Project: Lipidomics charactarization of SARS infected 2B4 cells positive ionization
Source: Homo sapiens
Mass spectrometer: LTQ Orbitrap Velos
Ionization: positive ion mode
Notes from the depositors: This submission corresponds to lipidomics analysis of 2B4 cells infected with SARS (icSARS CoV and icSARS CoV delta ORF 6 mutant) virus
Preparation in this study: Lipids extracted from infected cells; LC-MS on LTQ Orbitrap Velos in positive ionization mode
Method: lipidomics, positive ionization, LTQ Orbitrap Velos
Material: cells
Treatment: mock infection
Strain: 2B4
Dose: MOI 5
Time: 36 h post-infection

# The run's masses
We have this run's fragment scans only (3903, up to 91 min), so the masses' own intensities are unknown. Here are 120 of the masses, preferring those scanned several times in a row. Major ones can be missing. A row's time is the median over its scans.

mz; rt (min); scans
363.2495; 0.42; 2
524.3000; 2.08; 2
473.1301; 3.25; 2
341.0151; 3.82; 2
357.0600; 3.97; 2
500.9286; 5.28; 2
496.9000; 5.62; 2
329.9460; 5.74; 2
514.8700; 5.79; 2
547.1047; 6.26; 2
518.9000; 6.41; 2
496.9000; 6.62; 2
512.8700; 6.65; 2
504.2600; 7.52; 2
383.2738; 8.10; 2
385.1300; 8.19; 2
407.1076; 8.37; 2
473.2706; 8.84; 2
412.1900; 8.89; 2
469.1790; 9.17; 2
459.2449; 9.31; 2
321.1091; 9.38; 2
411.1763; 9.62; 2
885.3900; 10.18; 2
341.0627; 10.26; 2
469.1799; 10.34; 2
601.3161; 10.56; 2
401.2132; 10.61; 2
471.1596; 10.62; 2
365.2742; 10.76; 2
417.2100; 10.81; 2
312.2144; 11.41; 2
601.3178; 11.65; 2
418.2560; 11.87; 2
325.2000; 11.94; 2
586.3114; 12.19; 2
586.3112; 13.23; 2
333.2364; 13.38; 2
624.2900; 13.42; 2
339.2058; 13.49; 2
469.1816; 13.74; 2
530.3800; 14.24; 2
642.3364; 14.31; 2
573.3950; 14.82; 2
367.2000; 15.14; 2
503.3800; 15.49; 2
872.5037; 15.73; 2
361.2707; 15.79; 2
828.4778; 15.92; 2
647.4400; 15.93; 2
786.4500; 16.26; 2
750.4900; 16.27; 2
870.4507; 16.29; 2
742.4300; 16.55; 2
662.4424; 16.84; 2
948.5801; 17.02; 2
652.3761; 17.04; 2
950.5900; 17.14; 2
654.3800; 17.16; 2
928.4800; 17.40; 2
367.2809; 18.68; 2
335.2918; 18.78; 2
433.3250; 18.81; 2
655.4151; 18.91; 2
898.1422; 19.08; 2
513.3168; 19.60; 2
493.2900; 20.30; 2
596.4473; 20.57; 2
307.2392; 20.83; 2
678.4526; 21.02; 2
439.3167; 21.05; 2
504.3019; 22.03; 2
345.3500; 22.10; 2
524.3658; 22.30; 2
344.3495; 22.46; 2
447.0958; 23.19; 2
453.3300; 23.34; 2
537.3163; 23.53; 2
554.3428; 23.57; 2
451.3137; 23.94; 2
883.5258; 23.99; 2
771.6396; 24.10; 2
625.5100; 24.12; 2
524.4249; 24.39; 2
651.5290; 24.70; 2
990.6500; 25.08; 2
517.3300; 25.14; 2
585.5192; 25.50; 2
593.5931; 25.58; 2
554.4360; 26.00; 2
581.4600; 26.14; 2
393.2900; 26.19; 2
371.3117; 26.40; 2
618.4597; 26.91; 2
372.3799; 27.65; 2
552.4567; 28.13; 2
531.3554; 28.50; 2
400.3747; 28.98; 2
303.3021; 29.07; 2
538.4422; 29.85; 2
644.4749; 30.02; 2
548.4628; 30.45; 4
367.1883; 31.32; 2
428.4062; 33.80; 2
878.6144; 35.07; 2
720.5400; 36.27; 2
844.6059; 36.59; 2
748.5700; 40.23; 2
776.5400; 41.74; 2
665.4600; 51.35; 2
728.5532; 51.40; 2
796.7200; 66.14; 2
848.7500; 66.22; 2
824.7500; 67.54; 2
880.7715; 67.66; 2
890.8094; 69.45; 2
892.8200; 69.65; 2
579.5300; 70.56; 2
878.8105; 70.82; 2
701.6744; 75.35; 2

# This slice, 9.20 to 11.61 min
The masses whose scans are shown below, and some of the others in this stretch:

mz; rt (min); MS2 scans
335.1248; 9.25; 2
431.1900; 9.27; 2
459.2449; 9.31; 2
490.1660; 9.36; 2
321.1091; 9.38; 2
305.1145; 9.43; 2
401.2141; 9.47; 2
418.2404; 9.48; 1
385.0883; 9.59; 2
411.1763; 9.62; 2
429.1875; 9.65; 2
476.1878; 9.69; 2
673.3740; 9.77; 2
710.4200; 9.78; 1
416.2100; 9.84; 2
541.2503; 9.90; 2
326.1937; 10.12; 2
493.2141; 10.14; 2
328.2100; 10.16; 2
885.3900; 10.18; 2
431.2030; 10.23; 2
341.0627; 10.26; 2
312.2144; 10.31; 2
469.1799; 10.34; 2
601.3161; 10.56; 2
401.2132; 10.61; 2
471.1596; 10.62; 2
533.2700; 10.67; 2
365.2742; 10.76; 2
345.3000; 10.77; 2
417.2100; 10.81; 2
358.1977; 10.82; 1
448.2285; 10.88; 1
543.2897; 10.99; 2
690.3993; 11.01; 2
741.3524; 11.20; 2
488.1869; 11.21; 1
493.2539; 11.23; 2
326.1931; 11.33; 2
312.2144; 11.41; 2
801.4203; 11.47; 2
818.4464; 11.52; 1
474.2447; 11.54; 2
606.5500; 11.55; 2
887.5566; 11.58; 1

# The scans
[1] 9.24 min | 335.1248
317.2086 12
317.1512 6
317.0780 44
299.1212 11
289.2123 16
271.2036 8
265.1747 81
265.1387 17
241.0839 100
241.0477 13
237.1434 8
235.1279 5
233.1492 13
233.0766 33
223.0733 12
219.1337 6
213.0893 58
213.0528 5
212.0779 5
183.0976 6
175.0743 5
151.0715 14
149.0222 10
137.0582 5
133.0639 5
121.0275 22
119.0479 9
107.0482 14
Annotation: Tentative composition C21H19O4+.

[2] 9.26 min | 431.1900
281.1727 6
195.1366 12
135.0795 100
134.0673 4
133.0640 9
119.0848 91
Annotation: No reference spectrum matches. Ranked ion formulas (unconfirmed): C24H28N2NaO4+ 0.15. Fragments with one fitting formula: 135.0795 C9H11O+, 119.0848 C9H11+.

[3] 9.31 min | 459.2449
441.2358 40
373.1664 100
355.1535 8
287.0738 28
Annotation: Ion formula C25H35N2O6+; adduct and structure open. A better scan would help confirm this.

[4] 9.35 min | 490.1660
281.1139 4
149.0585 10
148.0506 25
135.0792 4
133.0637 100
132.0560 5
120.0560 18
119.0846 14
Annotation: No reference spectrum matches. Ranked ion formulas (unconfirmed): C24H28NO10+ 0.83. Under C24H28NO10+: peaks explained: 149.0585 C9H9O2+, 135.0792 C9H11O+, 133.0637 C9H9O+, 119.0846 C9H11+.

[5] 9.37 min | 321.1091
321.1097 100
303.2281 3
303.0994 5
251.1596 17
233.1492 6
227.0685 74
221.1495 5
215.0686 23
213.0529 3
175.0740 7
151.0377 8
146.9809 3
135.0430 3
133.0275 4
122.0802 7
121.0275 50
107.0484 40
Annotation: C20H17O4+; most likely C20H16O4 as [M+H]+. No structure assigned. Confidence 0.89.
Peak assignments: 107.0484 C7H7O+; 121.0275 C7H5O2+; 133.0275 C8H5O2+ (loss of C12H12O2); 135.0430 C8H7O2+ (loss of C12H10O2); 151.0377 C8H7O3+ (loss of C12H10O); 175.0740 C11H11O2+ (loss of C9H6O2); 213.0529 C13H9O3+ (loss of C7H8O); 215.0686 C13H11O3+ (loss of C7H6O); 227.0685 C14H11O3+ (loss of C6H6O); 303.0994 C20H15O3+ (loss of H2O); 321.1097 C20H17O4+ precursor

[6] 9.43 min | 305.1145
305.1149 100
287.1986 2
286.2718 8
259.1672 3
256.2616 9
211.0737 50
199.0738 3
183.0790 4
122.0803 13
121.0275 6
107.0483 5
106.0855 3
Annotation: Tentative composition C20H17O3+. A better scan would help confirm this. Confidence 0.87.
Peak assignments: 107.0483 C7H7O+ (loss of C13H10O2); 121.0275 C7H5O2+ (loss of C13H12O); 183.0790 C13H11O+ (loss of C7H6O2); 199.0738 C13H11O2+ (loss of C7H6O); 211.0737 C14H11O2+ (loss of C6H6O); 305.1149 C20H17O3+ precursor

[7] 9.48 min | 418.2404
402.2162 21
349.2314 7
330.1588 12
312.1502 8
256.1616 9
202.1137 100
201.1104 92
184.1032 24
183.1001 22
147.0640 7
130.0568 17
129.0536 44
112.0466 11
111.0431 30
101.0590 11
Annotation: Ion formula C20H36NO8+; adduct and structure open. Confidence 0.99.
Peak assignments: 101.0590 C5H9O2+; 111.0431 C6H7O2+; 129.0536 C6H9O3+; 147.0640 C6H11O4+; 183.1001 C10H15O3+; 201.1104 C10H17O4+

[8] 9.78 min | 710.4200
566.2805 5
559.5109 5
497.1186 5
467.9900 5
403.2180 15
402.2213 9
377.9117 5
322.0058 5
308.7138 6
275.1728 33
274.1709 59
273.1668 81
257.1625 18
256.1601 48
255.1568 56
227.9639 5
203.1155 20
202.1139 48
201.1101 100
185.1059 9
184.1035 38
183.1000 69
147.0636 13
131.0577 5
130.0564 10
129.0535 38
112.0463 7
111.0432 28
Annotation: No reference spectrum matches. Formula: undetermined. Fragments with one fitting formula: 129.0535 C6H9O3+, 111.0432 C6H7O2+.

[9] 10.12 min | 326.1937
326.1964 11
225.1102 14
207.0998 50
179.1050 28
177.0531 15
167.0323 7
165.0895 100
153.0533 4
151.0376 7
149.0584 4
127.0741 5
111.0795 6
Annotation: Ion formula C17H28NO5+; adduct and structure open. Confidence 0.95.
Peak assignments: 111.0795 C7H11O+; 127.0741 C7H11O2+ (loss of C10H17NO3); 149.0584 C9H9O2+ (loss of C8H19NO3); 151.0376 C8H7O3+ (loss of C9H21NO2); 153.0533 C8H9O3+ (loss of C9H19NO2); 165.0895 C10H13O2+ (loss of C7H15NO3); 167.0323 C8H7O4+ (loss of C9H21NO); 177.0531 C10H9O3+; 179.1050 C11H15O2+ (loss of C6H13NO3); 207.0998 C12H15O3+ (loss of C5H13NO2); 225.1102 C12H17O4+ (loss of C5H11NO); 326.1964 C17H28NO5+ precursor

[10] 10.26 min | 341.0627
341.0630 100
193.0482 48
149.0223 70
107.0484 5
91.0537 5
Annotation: Ion formula C18H13O7+; adduct and structure open. Confidence 0.99.
Peak assignments: 91.0537 C7H7+; 107.0484 C7H7O+; 149.0223 C8H5O3+ (loss of C10H8O4); 193.0482 C10H9O4+ (loss of C8H4O3); 341.0630 C18H13O7+ precursor

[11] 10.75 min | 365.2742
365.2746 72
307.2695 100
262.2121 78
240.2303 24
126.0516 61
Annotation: [M+Na]+ of C19H38N2O3: Lauramidopropyl betaine, CCCCCCCCCCCC(=O)NCCC[N+](C)(C)CC(=O)[O-], or an isomer much like it. Confidence 0.94. Class: Carboxylic acids and derivatives.
Peak assignments: 126.0516 C4H9NNaO2+; 240.2303 C15H30NO+ (loss of C4H8NNaO2); 262.2121 C15H29NNaO+ (loss of C4H9NO2); 307.2695 C17H36N2NaO+ (loss of C2H2O2); 365.2746 C19H38N2NaO3+ precursor

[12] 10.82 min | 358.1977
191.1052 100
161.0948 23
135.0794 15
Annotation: Ion formula C21H28NO4+; adduct and structure open. Confidence 1.00.
Peak assignments: 135.0794 C9H11O+; 161.0948 C11H13O+ (loss of C10H15NO3); 191.1052 C12H15O2+ (loss of C9H13NO2)

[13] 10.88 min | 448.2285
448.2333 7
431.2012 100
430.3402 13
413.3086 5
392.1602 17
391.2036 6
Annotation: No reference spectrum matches. Formula: undetermined. Losses from the precursor: NH3 to 431.2012.

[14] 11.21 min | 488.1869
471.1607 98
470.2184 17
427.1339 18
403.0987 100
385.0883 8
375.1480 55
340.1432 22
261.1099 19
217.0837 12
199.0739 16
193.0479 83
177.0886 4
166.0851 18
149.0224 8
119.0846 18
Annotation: Level 4: C25H30NO9+.
Peak assignments: 119.0846 C9H11+; 149.0224 C8H5O3+; 166.0851 C9H12NO2+; 193.0479 C10H9O4+; 199.0739 C13H11O2+; 217.0837 C13H13O3+; 261.1099 C15H17O4+; 340.1432 C24H20O2+•; 375.1480 C16H25NO9+•; 385.0883 C20H17O8+ (loss of C5H13NO); 403.0987 C20H19O9+ (loss of C5H11N); 427.1339 C23H23O8+ (loss of C2H7NO); 471.1607 C25H27O9+ (loss of NH3)

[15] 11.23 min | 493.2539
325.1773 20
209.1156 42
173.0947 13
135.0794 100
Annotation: C30H37O6+; most likely C30H36O6 as [M+H]+. No structure assigned. Confidence 0.93.
Candidates for C30H36O6 [M+H]+, with the chance of each: C=C(C)c1ccc(OCC(O)COc2ccc(C(C)(C)c3ccc(OCC(O)CO)cc3)cc2)cc1 (in silico) (0.18); something else (0.82)
Peak assignments: 135.0794 C9H11O+; 173.0947 C12H13O+; 209.1156 C12H17O3+; 325.1773 C21H25O3+ (loss of C9H12O3)

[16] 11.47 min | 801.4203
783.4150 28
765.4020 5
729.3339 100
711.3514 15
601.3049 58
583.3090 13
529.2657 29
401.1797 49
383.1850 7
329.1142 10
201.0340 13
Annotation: Tentative composition C40H65O16+. A better scan would help confirm this.

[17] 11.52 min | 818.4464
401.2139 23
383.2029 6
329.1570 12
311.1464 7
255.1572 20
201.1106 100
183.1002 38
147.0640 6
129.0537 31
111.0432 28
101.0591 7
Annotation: C40H68NO16+; most likely C40H64O16 as [M+NH4]+. No structure assigned. Confidence 0.73.
Candidates for C40H64O16 [M+NH4]+, with the chance of each: O=C1CCCCC(=O)OCCCCOC(=O)CCCCC(=O)OCCCCOC(=O)CCCCC(=O)OCCCCOC(=O)CCCCC(=O)OCCCCO1 (0.36); something else (0.64)
Peak assignments: 101.0591 C5H9O2+; 111.0432 C6H7O2+; 129.0537 C6H9O3+; 147.0640 C6H11O4+; 183.1002 C10H15O3+; 201.1106 C10H17O4+; 255.1572 C14H23O4+; 311.1464 C16H23O6+; 329.1570 C16H25O7+; 383.2029 C20H31O7+; 401.2139 C20H33O8+

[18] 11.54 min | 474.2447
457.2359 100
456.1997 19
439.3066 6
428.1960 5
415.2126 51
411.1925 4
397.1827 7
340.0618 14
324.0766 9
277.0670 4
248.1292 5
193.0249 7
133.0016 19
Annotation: Tentative composition C26H36NO7+. A better scan would help confirm this. Some main peaks are unassigned, so the spectrum may be mixed.

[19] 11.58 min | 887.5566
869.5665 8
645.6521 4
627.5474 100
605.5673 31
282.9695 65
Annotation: C47H84O13P+; most likely C47H83O13P as [M+H]+. No structure assigned. Confidence 0.78. Class: Glycerophospholipids. A better scan would help confirm this.
Peak assignments: 627.5474 C45H71O+

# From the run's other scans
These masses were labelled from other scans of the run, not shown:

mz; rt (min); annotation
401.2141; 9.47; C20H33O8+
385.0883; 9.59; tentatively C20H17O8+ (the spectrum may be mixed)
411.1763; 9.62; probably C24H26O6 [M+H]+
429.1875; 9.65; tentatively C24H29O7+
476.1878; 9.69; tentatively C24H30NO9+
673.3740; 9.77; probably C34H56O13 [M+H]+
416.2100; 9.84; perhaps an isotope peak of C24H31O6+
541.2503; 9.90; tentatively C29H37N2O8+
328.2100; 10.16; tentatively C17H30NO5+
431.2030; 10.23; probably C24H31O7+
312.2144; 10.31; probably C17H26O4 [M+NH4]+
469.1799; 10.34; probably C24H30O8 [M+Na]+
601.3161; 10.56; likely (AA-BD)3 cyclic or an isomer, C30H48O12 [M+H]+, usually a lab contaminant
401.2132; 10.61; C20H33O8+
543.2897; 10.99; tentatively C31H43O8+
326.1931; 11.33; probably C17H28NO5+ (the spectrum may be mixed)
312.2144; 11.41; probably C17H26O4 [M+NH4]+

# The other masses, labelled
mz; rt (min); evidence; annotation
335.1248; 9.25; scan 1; tentatively C21H19O4+
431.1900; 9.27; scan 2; not assigned
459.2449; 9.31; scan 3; probably C25H35N2O6+
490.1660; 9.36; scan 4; not assigned
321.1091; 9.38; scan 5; probably C20H16O4 [M+H]+
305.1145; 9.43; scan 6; tentatively C20H17O3+
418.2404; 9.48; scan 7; C20H36NO8+
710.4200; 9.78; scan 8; not assigned
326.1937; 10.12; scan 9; C17H28NO5+
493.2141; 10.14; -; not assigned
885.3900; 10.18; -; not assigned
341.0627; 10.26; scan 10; C18H13O7+
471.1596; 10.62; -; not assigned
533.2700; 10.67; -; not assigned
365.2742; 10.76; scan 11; Lauramidopropyl betaine or an isomer, C19H38N2O3 [M+Na]+, usually a lab contaminant
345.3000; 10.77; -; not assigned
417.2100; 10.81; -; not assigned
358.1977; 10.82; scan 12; C21H28NO4+
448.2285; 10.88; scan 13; not assigned
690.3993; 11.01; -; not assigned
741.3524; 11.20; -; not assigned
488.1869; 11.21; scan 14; C25H30NO9+
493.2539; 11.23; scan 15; probably C30H36O6 [M+H]+
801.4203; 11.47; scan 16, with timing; probably [M+H]+ of the molecule that gives 818.4464 (C40H64O16)
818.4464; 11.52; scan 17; probably C40H64O16 [M+NH4]+
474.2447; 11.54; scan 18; tentatively C26H36NO7+ (the spectrum may be mixed)
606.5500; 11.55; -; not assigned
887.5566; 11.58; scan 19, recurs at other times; probably C47H83O13P [M+H]+ (perhaps background, or a peak's tail)

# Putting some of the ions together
- At 11.52 min, 2 masses probably come from one molecule, C40H64O16: 818.4464 [M+NH4]+ and 801.4203 [M+H]+.